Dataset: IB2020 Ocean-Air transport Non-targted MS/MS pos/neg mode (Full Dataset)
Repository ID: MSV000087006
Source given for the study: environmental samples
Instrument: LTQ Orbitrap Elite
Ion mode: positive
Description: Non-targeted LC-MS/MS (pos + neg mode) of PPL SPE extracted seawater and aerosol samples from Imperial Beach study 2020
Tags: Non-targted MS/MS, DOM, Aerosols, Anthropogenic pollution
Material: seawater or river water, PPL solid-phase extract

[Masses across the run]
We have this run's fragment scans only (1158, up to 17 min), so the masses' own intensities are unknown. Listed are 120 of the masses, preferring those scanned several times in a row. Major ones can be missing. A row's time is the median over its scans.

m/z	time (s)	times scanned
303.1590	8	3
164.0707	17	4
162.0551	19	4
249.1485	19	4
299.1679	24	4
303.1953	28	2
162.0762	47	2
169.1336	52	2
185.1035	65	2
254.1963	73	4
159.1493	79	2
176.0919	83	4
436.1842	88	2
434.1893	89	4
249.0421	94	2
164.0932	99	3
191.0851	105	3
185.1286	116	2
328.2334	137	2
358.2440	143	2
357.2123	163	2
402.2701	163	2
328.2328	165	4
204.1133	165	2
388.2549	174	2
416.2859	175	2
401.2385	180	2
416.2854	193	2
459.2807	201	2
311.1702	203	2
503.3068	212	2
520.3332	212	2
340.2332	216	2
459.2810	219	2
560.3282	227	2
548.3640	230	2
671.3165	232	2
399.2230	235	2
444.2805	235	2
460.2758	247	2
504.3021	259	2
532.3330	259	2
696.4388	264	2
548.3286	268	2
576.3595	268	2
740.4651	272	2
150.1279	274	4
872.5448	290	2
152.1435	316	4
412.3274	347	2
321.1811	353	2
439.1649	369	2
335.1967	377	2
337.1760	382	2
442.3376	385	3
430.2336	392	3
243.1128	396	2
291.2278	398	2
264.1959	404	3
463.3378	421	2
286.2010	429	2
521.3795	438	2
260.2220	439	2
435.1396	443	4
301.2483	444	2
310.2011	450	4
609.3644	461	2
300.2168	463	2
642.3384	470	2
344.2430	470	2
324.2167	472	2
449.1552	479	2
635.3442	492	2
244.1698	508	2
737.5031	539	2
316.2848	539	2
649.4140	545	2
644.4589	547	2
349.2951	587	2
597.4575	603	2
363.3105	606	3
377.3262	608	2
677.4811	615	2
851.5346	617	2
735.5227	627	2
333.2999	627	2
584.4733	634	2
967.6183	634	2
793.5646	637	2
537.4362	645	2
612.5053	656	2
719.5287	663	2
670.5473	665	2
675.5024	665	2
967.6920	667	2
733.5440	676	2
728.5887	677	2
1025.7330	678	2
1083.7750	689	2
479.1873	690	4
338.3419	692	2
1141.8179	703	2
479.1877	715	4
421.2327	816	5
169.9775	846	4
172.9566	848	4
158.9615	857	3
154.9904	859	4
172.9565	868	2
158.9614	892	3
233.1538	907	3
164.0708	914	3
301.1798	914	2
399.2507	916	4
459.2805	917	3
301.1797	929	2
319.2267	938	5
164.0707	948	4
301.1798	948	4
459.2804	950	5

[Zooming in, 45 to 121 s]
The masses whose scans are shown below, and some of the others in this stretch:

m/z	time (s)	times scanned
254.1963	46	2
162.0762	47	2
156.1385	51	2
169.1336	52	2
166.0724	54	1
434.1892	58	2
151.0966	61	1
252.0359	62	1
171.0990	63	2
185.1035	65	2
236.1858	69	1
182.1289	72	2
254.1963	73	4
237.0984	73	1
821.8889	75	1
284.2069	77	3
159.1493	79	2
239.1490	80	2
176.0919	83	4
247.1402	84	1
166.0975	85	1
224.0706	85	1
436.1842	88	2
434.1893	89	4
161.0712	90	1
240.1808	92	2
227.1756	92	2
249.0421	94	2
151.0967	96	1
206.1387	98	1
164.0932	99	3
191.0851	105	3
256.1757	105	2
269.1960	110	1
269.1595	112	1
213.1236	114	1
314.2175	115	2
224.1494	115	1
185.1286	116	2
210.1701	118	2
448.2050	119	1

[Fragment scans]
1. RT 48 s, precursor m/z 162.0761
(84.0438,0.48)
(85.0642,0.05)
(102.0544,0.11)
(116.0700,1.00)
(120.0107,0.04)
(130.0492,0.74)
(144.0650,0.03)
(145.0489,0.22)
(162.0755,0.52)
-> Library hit: Glutamic acid gamma methyl ester; C6H11NO4; [M+H]+; C(CC(N)C(=O)O)C(=O)OC. A positional isomer or stereoisomer could give the same spectrum.
Peak assignments:
  162.0755 C6H12NO4+ precursor
  145.0489 C6H9O4+ (loss of NH3)
  144.0650 C6H10NO3+ (loss of H2O)
  130.0492 C5H8NO3+ (loss of CH4O)
  116.0700 C5H10NO2+ (loss of CH2O2)
  102.0544 C4H8NO2+ from *CCC(N)C(=O)O
  84.0438 C4H6NO+ (loss of C2H6O3)

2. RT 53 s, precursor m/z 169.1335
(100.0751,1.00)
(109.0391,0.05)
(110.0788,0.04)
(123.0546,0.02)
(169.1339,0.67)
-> Ion formula C9H17N2O+; adduct and structure open. Estimated probability 0.99.
Peak assignments:
  169.1339 C9H17N2O+ precursor
  100.0751 C5H10NO+ (loss of C4H7N)

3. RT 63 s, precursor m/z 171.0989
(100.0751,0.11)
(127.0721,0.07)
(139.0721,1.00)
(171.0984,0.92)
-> C5H11N6O+; most likely C5H10N6O as [M+H]+. No structure assigned. Estimated probability 0.90.
Candidates for C5H10N6O [M+H]+, with the chance of each:
  2-N-(methoxymethyl)-1,3,5-triazine-2,4,6-triamine, COCNc1nc(N)nc(N)n1: 0.37
  2-N-methoxy-2-N-methyl-1,3,5-triazine-2,4,6-triamine, CON(C)c1nc(N)nc(N)n1: 0.05
  not listed: 0.58

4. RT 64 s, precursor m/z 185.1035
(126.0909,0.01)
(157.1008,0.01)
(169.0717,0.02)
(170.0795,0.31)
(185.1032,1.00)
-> C7H13N4O2+; most likely C7H12N4O2 as [M+H]+. No structure assigned. Estimated probability 0.86.
Candidates for C7H12N4O2 [M+H]+, with the chance of each:
  6-amino-5-(dimethylamino)-1-methylpyrimidine-2,4-dione, CN(C)c1c(N)n(C)c(=O)[nH]c1=O: 0.13
  6-amino-1,3-dimethyl-5-(methylamino)pyrimidine-2,4-dione, CNc1c(N)n(C)c(=O)n(C)c1=O: 0.03
  not listed: 0.84
Peak assignments:
  185.1032 C7H13N4O2+ precursor
  170.0795 C6H10N4O2+•
  169.0717 C6H9N4O2+ (loss of CH4)

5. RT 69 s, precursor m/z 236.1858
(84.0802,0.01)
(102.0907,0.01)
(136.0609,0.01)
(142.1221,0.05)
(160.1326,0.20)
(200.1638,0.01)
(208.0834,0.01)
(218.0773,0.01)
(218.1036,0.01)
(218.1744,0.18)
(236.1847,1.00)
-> C11H26NO4+; most likely C11H25NO4 as [M+H]+. No structure assigned. Estimated probability 0.97. Class: Organooxygen compounds.
Peak assignments:
  236.1847 C11H26NO4+ precursor
  218.1744 C11H24NO3+ (loss of H2O)
  200.1638 C11H22NO2+ (loss of 2 H2O)
  160.1326 C8H18NO2+ (loss of C3H8O2)
  142.1221 C8H16NO+

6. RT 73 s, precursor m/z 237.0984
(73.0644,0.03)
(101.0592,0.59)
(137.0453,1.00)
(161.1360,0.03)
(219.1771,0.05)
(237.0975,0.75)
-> [M+H]+ of C10H12N4O3, probably Didanosine, O=c1nc[nH]c2c1ncn2C1CCC(CO)O1. Estimated probability 0.71.
Candidates for C10H12N4O3 [M+H]+, with the chance of each:
  Didanosine, O=c1nc[nH]c2c1ncn2C1CCC(CO)O1: 0.71
  CC1OC(n2ncc3c(=O)[nH]cnc32)CC1O: 0.05
  O=c1[nH]ncc2c1ncn2C1CCC(CO)O1: 0.03
  not listed: 0.21
Peak assignments:
  237.0975 C10H13N4O3+ precursor
  137.0453 C5H5N4O+ from *n1cnc2c(=O)nc[nH]c21
  101.0592 C5H9O2+ from *C1CCC(CO)O1

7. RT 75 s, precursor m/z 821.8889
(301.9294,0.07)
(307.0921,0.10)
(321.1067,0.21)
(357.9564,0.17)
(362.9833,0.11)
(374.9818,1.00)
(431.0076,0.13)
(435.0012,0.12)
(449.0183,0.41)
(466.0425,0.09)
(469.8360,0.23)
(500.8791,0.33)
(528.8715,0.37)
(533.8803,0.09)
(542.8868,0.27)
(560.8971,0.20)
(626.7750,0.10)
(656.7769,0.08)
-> Ion formula C30H19Br2ClF3N3NaO6S+; adduct and structure open. Estimated probability 1.00.

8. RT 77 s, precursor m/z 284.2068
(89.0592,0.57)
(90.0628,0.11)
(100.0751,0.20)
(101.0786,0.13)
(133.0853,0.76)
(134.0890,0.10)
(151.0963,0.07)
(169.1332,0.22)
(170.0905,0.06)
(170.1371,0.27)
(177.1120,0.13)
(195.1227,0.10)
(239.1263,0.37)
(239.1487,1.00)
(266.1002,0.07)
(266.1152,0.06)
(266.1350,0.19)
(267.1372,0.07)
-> Ion formula C12H30NO6+; adduct and structure open. Estimated probability 0.96. Class: Organooxygen compounds. This scan alone may not settle the call.
Peak assignments:
  239.1487 C10H23O6+ (loss of C2H7N)
  195.1227 C8H19O5+ (loss of C4H11NO)
  151.0963 C6H15O4+
  133.0853 C6H13O3+
  89.0592 C4H9O2+

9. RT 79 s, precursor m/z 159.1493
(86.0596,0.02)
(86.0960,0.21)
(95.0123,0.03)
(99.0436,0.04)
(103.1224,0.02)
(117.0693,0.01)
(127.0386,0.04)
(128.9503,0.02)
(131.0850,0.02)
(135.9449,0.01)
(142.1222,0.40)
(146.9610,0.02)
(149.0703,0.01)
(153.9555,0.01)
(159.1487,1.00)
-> C8H19N2O+; most likely C8H18N2O as [M+H]+. No structure assigned. Estimated probability 1.00.
Candidates for C8H18N2O [M+H]+, with the chance of each:
  CC=C(O)NCCCCCN (in silico): 0.18
  not listed: 0.82
Peak assignments:
  159.1487 C8H19N2O+ precursor
  142.1222 C8H16NO+ (loss of NH3)
  103.1224 C5H15N2+ (loss of C3H4O)
  86.0960 C5H12N+ (loss of C3H7NO)
  86.0596 C4H8NO+ (loss of C4H11N)

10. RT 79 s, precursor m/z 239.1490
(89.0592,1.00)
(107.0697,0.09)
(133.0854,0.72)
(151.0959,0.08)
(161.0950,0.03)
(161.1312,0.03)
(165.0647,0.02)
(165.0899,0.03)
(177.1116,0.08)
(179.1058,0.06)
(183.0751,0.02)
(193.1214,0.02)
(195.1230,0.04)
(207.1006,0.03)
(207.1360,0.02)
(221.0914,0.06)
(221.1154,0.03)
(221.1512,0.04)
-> Tentatively pentaethylene glycol, OCCOCCOCCOCCOCCO (C10H22O6, [M+H]+). Estimated probability 0.60.
Candidates for C10H22O6 [M+H]+, with the chance of each:
  pentaethylene glycol, OCCOCCOCCOCCOCCO: 0.60
  not listed: 0.40
Peak assignments:
  177.1116 C8H17O4+ (loss of C2H6O2)
  151.0959 C6H15O4+ (loss of C4H8O2)
  133.0854 C6H13O3+
  107.0697 C4H11O3+
  89.0592 C4H9O2+

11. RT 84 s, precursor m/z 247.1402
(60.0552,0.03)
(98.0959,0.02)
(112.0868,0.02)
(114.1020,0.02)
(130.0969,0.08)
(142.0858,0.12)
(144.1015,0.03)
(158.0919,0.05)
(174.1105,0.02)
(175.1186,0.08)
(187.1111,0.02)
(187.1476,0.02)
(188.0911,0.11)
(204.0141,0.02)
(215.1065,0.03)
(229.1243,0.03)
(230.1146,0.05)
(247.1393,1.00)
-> C9H19N4O4+; most likely C9H18N4O4 as [M+H]+. No structure assigned. Estimated probability 0.92.
Candidates for C9H18N4O4 [M+H]+, with the chance of each:
  Octopine, CC(NC(CCCNC(=N)N)C(=O)O)C(=O)O: 0.44
  not listed: 0.56
Peak assignments:
  247.1393 C9H19N4O4+ precursor
  188.0911 C8H14NO4+ (loss of CH5N3)
  175.1186 C6H15N4O2+ (loss of C3H4O2)
  158.0919 C6H12N3O2+ (loss of C3H7NO2)
  144.1015 C7H14NO2+
  142.0858 C7H12NO2+
  130.0969 C5H12N3O+
  114.1020 C5H12N3+
  112.0868 C5H10N3+
  98.0959 C6H12N+

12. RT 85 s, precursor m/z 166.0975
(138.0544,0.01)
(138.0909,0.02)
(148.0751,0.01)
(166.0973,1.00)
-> Ion formula C8H12N3O+; adduct and structure open. This scan alone may not settle the call.

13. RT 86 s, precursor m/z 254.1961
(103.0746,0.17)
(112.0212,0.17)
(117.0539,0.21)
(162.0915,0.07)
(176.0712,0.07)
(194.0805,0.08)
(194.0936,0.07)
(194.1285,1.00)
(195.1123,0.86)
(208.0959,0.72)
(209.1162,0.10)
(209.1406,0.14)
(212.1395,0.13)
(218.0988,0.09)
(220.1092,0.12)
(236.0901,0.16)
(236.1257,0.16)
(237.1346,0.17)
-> Ion formula probably C11H28NO5+. This scan alone may not settle the call.

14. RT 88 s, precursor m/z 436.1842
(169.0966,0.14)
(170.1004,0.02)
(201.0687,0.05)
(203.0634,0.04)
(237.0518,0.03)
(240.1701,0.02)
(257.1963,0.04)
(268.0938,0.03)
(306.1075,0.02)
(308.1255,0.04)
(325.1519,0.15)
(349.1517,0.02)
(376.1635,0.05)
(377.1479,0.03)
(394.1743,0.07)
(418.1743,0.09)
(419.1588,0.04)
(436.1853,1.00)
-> Low-mass fragments fit 169.0966 C8H13N2O2+. No formula scored well. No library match.

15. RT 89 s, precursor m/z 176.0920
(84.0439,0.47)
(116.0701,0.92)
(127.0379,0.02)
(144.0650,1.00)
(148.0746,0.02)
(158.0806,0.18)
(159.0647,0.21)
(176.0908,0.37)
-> Tentatively dimethyl 2-aminopentanedioate, COC(=O)CCC(N)C(=O)OC (C7H13NO4, [M+H]+). Estimated probability 0.70.
Candidates for C7H13NO4 [M+H]+, with the chance of each:
  dimethyl 2-aminopentanedioate, COC(=O)CCC(N)C(=O)OC: 0.70
  not listed: 0.30
Peak assignments:
  176.0908 C7H14NO4+ precursor
  159.0647 C7H11O4+ (loss of NH3)
  158.0806 C7H12NO3+ (loss of H2O)
  144.0650 C6H10NO3+ (loss of CH4O)
  116.0701 C5H10NO2+ (loss of C2H4O2)
  84.0439 C4H6NO+ (loss of C3H8O3)

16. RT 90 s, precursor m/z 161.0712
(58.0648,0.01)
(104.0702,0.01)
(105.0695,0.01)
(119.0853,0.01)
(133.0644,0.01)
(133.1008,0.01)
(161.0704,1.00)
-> Ion formula probably C9H9N2O+. This spectrum alone may not be enough to confirm it.

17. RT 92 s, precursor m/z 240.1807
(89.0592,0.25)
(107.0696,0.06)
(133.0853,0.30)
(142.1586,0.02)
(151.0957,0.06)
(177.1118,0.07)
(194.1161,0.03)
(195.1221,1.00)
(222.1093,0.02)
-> [M+NH4]+ of C10H22O5, probably 3,6,9,12-Tetraoxatetradecan-1-ol, CCOCCOCCOCCOCCO. Estimated probability 0.73. Class: Organooxygen compounds.
Candidates for C10H22O5 [M+NH4]+, with the chance of each:
  3,6,9,12-Tetraoxatetradecan-1-ol, CCOCCOCCOCCOCCO: 0.73
  not listed: 0.27
Peak assignments:
  195.1221 C8H19O5+ (loss of C2H7N)
  177.1118 C8H17O4+
  151.0957 C6H15O4+ from *OCCOCCOCCO
  107.0696 C4H11O3+ from *OCCOCCO
  89.0592 C4H9O2+

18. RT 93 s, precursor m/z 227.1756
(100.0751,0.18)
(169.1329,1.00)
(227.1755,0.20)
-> C12H23N2O2+; most likely C12H22N2O2 as [M+H]+. No structure assigned. Estimated probability 0.85.
Peak assignments:
  227.1755 C12H23N2O2+ precursor
  169.1329 C9H17N2O+ (loss of C3H6O)
  100.0751 C5H10NO+

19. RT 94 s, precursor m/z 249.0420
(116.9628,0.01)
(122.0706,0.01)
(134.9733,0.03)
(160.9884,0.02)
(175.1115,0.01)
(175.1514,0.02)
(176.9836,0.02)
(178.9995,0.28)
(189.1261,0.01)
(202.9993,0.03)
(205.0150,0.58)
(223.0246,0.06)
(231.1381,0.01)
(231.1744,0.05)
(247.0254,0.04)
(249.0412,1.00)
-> Probably not a sample metabolite as such: iron adduct ion, FeC8H17O5+. Estimated probability 0.78.

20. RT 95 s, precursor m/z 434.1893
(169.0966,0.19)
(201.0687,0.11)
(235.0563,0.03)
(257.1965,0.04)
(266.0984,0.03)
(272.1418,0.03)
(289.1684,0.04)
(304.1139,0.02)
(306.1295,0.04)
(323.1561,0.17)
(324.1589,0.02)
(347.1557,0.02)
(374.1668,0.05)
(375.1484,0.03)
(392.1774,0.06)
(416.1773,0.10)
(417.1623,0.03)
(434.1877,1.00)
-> Losses from the precursor: H2O to 416.1773, C2H2O to 392.1774, C2H4O2 to 374.1668. Candidate ion formulas, none certain: C25H28N3O2S+, score 0.71. Top candidate: [M+H]+ of C25H27N3O2S. Under C25H28N3O2S+: fragment formulas: 417.1623 C25H25N2O2S+, 416.1773 C25H26N3OS+, 392.1774 C23H26N3OS+, 374.1668 C23H24N3S+, 347.1557 C22H23N2S+, 323.1561 C20H23N2S+, 306.1295 C20H20NS+, 304.1139 C20H18NS+, 289.1684 C20H21N2+, 266.0984 C17H16NS+, 235.0563 C16H11S+, 169.0966 C8H13N2O2+. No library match.

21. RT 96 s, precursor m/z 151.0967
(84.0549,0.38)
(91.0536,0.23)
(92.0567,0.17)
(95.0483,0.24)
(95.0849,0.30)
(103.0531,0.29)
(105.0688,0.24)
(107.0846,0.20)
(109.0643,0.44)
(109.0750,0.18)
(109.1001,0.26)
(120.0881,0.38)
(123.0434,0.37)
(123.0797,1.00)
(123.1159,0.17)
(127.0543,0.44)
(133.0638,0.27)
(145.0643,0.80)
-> C6H15O4+; most likely C6H14O4 as [M+H]+. No structure assigned.

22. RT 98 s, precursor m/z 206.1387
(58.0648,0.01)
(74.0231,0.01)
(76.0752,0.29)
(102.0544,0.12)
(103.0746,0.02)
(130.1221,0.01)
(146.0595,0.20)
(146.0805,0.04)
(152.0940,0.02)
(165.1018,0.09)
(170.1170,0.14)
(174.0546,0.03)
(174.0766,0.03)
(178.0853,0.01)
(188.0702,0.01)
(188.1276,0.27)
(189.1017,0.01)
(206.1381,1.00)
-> [M+H]+ of C9H19NO4, probably Dexpanthenol, CC(C)(CO)C(O)C(=O)NCCCO. Estimated probability 0.79.
Candidates for C9H19NO4 [M+H]+, with the chance of each:
  Dexpanthenol, CC(C)(CO)C(O)C(=O)NCCCO: 0.79
  not listed: 0.21
Peak assignments:
  206.1381 C9H20NO4+ precursor
  188.1276 C9H18NO3+ (loss of H2O)
  170.1170 C9H16NO2+ (loss of 2 H2O)
  146.0805 C6H12NO3+ from *NC(=O)C(O)C(C)(C)CO
  103.0746 C5H11O2+ from *C(O)C(C)(C)CO
  102.0544 C4H8NO2+ from *C(=O)NCCCO
  76.0752 C3H10NO+
  74.0231 C2H4NO2+
  58.0648 C3H8N+

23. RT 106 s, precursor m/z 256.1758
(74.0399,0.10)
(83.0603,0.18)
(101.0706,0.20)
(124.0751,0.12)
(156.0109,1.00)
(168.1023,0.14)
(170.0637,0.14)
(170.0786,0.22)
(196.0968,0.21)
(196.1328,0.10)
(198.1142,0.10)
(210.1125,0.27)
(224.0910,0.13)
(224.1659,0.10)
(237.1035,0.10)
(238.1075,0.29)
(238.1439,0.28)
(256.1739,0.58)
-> Low-mass fragments fit 101.0706 C4H9N2O+, 83.0603 C4H7N2+. No formula scored well. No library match.

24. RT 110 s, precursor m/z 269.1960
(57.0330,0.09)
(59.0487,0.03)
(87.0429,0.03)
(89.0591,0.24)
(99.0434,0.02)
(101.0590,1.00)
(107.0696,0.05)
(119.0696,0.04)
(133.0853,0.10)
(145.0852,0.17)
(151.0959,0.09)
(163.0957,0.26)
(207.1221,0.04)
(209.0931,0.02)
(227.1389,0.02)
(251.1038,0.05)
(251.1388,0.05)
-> Low-mass fragments fit 151.0959 C6H15O4+, 57.0330 C3H5O+. No formula scored well. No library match.

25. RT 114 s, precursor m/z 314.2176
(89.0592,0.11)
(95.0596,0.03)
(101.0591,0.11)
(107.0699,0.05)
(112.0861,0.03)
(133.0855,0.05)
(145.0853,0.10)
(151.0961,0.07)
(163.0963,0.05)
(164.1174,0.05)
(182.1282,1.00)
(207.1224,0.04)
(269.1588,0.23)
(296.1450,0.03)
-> Ion formula probably C13H32NO7+. This scan alone may not settle the call. Some main peaks are unassigned, so the spectrum may be mixed.

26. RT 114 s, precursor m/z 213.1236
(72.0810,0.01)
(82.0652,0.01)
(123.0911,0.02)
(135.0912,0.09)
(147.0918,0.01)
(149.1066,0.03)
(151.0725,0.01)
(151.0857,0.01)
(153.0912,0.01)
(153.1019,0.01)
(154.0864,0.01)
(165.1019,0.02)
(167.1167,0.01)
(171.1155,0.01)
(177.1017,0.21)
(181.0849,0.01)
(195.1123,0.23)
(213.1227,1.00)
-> C10H17N2O3+; most likely C10H16N2O3 as [M+H]+. No structure assigned. Estimated probability 0.99.
Candidates for C10H16N2O3 [M+H]+, with the chance of each:
  Cc1cnc(C)c(CC(O)C(O)CO)n1 (in silico): 0.08
  4-(5,6-dimethylpyrazin-2-yl)butane-1,2,3-triol, Cc1ncc(CC(O)C(O)CO)nc1C: 0.07
  Cc1cnc(CC(O)C(O)CO)c(C)n1 (in silico): 0.04
  not listed: 0.81
Peak assignments:
  213.1227 C10H17N2O3+ precursor
  195.1123 C10H15N2O2+ (loss of H2O)
  177.1017 C10H13N2O+ (loss of 2 H2O)
  167.1167 C9H15N2O+ (loss of CH2O2)
  165.1019 C9H13N2O+ (loss of CH4O2)
  153.1019 C8H13N2O+ (loss of C2H4O2)
  151.0857 C8H11N2O+ (loss of C2H6O2)
  149.1066 C9H13N2+ (loss of CH2O2 + H2O)
  135.0912 C8H11N2+ (loss of C2H6O3)
  123.0911 C7H11N2+ (loss of C3H6O3)

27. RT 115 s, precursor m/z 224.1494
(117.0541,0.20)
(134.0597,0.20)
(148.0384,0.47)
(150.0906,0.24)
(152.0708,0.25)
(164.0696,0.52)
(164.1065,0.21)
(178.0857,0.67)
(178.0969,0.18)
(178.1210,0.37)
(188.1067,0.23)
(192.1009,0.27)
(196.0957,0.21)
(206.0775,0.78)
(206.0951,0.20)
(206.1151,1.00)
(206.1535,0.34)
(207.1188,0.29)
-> Low-mass fragments fit 150.0906 C9H12NO+. No formula scored well. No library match.

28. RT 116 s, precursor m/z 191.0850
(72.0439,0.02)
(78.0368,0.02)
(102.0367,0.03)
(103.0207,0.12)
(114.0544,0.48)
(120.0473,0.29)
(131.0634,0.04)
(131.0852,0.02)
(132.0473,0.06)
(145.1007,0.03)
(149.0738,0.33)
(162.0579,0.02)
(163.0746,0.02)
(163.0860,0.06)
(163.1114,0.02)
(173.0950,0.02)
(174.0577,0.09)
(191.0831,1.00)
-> C7H15N2O2S+; most likely C7H14N2O2S as [M+H]+. No structure assigned. Estimated probability 0.89.
Candidates for C7H14N2O2S [M+H]+, with the chance of each:
  S-[2-(3-aminopropanoylamino)ethyl] ethanethioate, CC(=O)SCCNC(=O)CCN: 0.38
  CC(=O)NCCC(=O)SCCN (in silico): 0.04
  not listed: 0.58
Peak assignments:
  191.0831 C7H15N2O2S+ precursor
  174.0577 C7H12NO2S+ (loss of NH3)
  162.0579 C6H12NO2S+ (loss of CH3N)
  149.0738 C5H13N2OS+ (loss of C2H2O)
  132.0473 C5H10NOS+ (loss of C2H5NO)
  131.0634 C5H11N2S+ (loss of C2H4O2)
  120.0473 C4H10NOS+ (loss of C3H5NO)
  114.0544 C5H8NO2+ (loss of C2H7NS)
  103.0207 C4H7OS+ (loss of C3H8N2O)
  102.0367 C4H8NS+ (loss of C3H7NO2)
  78.0368 C2H8NS+
  72.0439 C3H6NO+

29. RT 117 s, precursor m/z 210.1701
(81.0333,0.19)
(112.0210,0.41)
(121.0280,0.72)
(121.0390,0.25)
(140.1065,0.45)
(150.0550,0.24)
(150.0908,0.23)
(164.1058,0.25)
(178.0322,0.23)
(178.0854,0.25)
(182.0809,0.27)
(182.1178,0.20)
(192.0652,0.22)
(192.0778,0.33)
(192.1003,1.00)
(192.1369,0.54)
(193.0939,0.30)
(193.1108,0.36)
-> Ion formula probably C9H24NO4+. Another ion of the same compound would help confirm this.

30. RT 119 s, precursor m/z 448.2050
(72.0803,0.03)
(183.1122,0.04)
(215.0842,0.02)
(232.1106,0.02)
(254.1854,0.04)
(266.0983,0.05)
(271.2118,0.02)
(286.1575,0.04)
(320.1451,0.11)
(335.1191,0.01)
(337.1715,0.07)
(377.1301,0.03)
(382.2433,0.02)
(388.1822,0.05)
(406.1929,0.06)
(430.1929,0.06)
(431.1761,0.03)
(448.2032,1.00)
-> Losses from the precursor: NH3 to 431.1761, H2O to 430.1929, C2H2O to 406.1929, C2H4O2 to 388.1822. Candidate ion formulas, none certain: C26H30N3O2S+, score 0.77. Top candidate: [M+H]+ of C26H29N3O2S. Under C26H30N3O2S+: fragment formulas: 431.1761 C26H27N2O2S+, 430.1929 C26H28N3OS+, 406.1929 C24H28N3OS+, 388.1822 C24H26N3S+, 377.1301 C22H21N2O2S+, 337.1715 C21H25N2S+, 335.1191 C20H19N2OS+, 320.1451 C21H22NS+, 266.0983 C17H16NS+, 183.1122 C9H15N2O2+, 72.0803 C4H10N+. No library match.

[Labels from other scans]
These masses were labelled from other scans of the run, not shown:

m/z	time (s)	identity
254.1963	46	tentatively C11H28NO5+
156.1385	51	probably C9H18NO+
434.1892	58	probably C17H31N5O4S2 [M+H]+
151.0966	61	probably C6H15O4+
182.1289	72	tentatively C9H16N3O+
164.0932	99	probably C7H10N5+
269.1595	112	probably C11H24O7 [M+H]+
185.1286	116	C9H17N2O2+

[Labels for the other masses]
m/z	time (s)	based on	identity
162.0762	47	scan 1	putatively Glutamic acid gamma methyl ester, C6H11NO4 [M+H]+
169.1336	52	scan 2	C9H17N2O+
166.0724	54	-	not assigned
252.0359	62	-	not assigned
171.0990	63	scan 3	probably C5H10N6O [M+H]+
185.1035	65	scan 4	probably C7H12N4O2 [M+H]+
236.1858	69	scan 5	probably C11H25NO4 [M+H]+
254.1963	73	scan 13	tentatively C11H28NO5+
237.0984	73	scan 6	likely Didanosine, C10H12N4O3 [M+H]+
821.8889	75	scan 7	C30H19Br2ClF3N3NaO6S+
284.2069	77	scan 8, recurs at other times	probably C12H30NO6+ (perhaps background, or a peak's tail)
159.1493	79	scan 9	probably C8H18N2O [M+H]+
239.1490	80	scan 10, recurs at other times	tentatively pentaethylene glycol, C10H22O6 [M+H]+, usually a lab contaminant (perhaps background, or a peak's tail)
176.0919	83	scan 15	tentatively dimethyl 2-aminopentanedioate, C7H13NO4 [M+H]+
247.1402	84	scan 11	probably C9H18N4O4 [M+H]+
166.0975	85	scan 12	probably C8H12N3O+
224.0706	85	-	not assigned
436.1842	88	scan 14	not assigned
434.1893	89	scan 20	not assigned
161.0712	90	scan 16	tentatively C9H9N2O+
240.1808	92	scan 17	likely 3,6,9,12-Tetraoxatetradecan-1-ol, C10H22O5 [M+NH4]+, usually a lab contaminant
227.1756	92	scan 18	probably C12H22N2O2 [M+H]+
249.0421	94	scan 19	probably an iron adduct ion
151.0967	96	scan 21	probably C6H14O4 [M+H]+
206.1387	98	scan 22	likely Dexpanthenol, C9H19NO4 [M+H]+
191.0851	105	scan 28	probably C7H14N2O2S [M+H]+
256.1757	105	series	likely a PEG-type polymer or detergent, one of a series with steps of C2H4O
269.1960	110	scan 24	not assigned
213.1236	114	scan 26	probably C10H16N2O3 [M+H]+
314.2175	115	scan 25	tentatively C13H32NO7+ (the spectrum may be mixed)
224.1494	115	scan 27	not assigned
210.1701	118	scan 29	tentatively C9H24NO4+
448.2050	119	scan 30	not assigned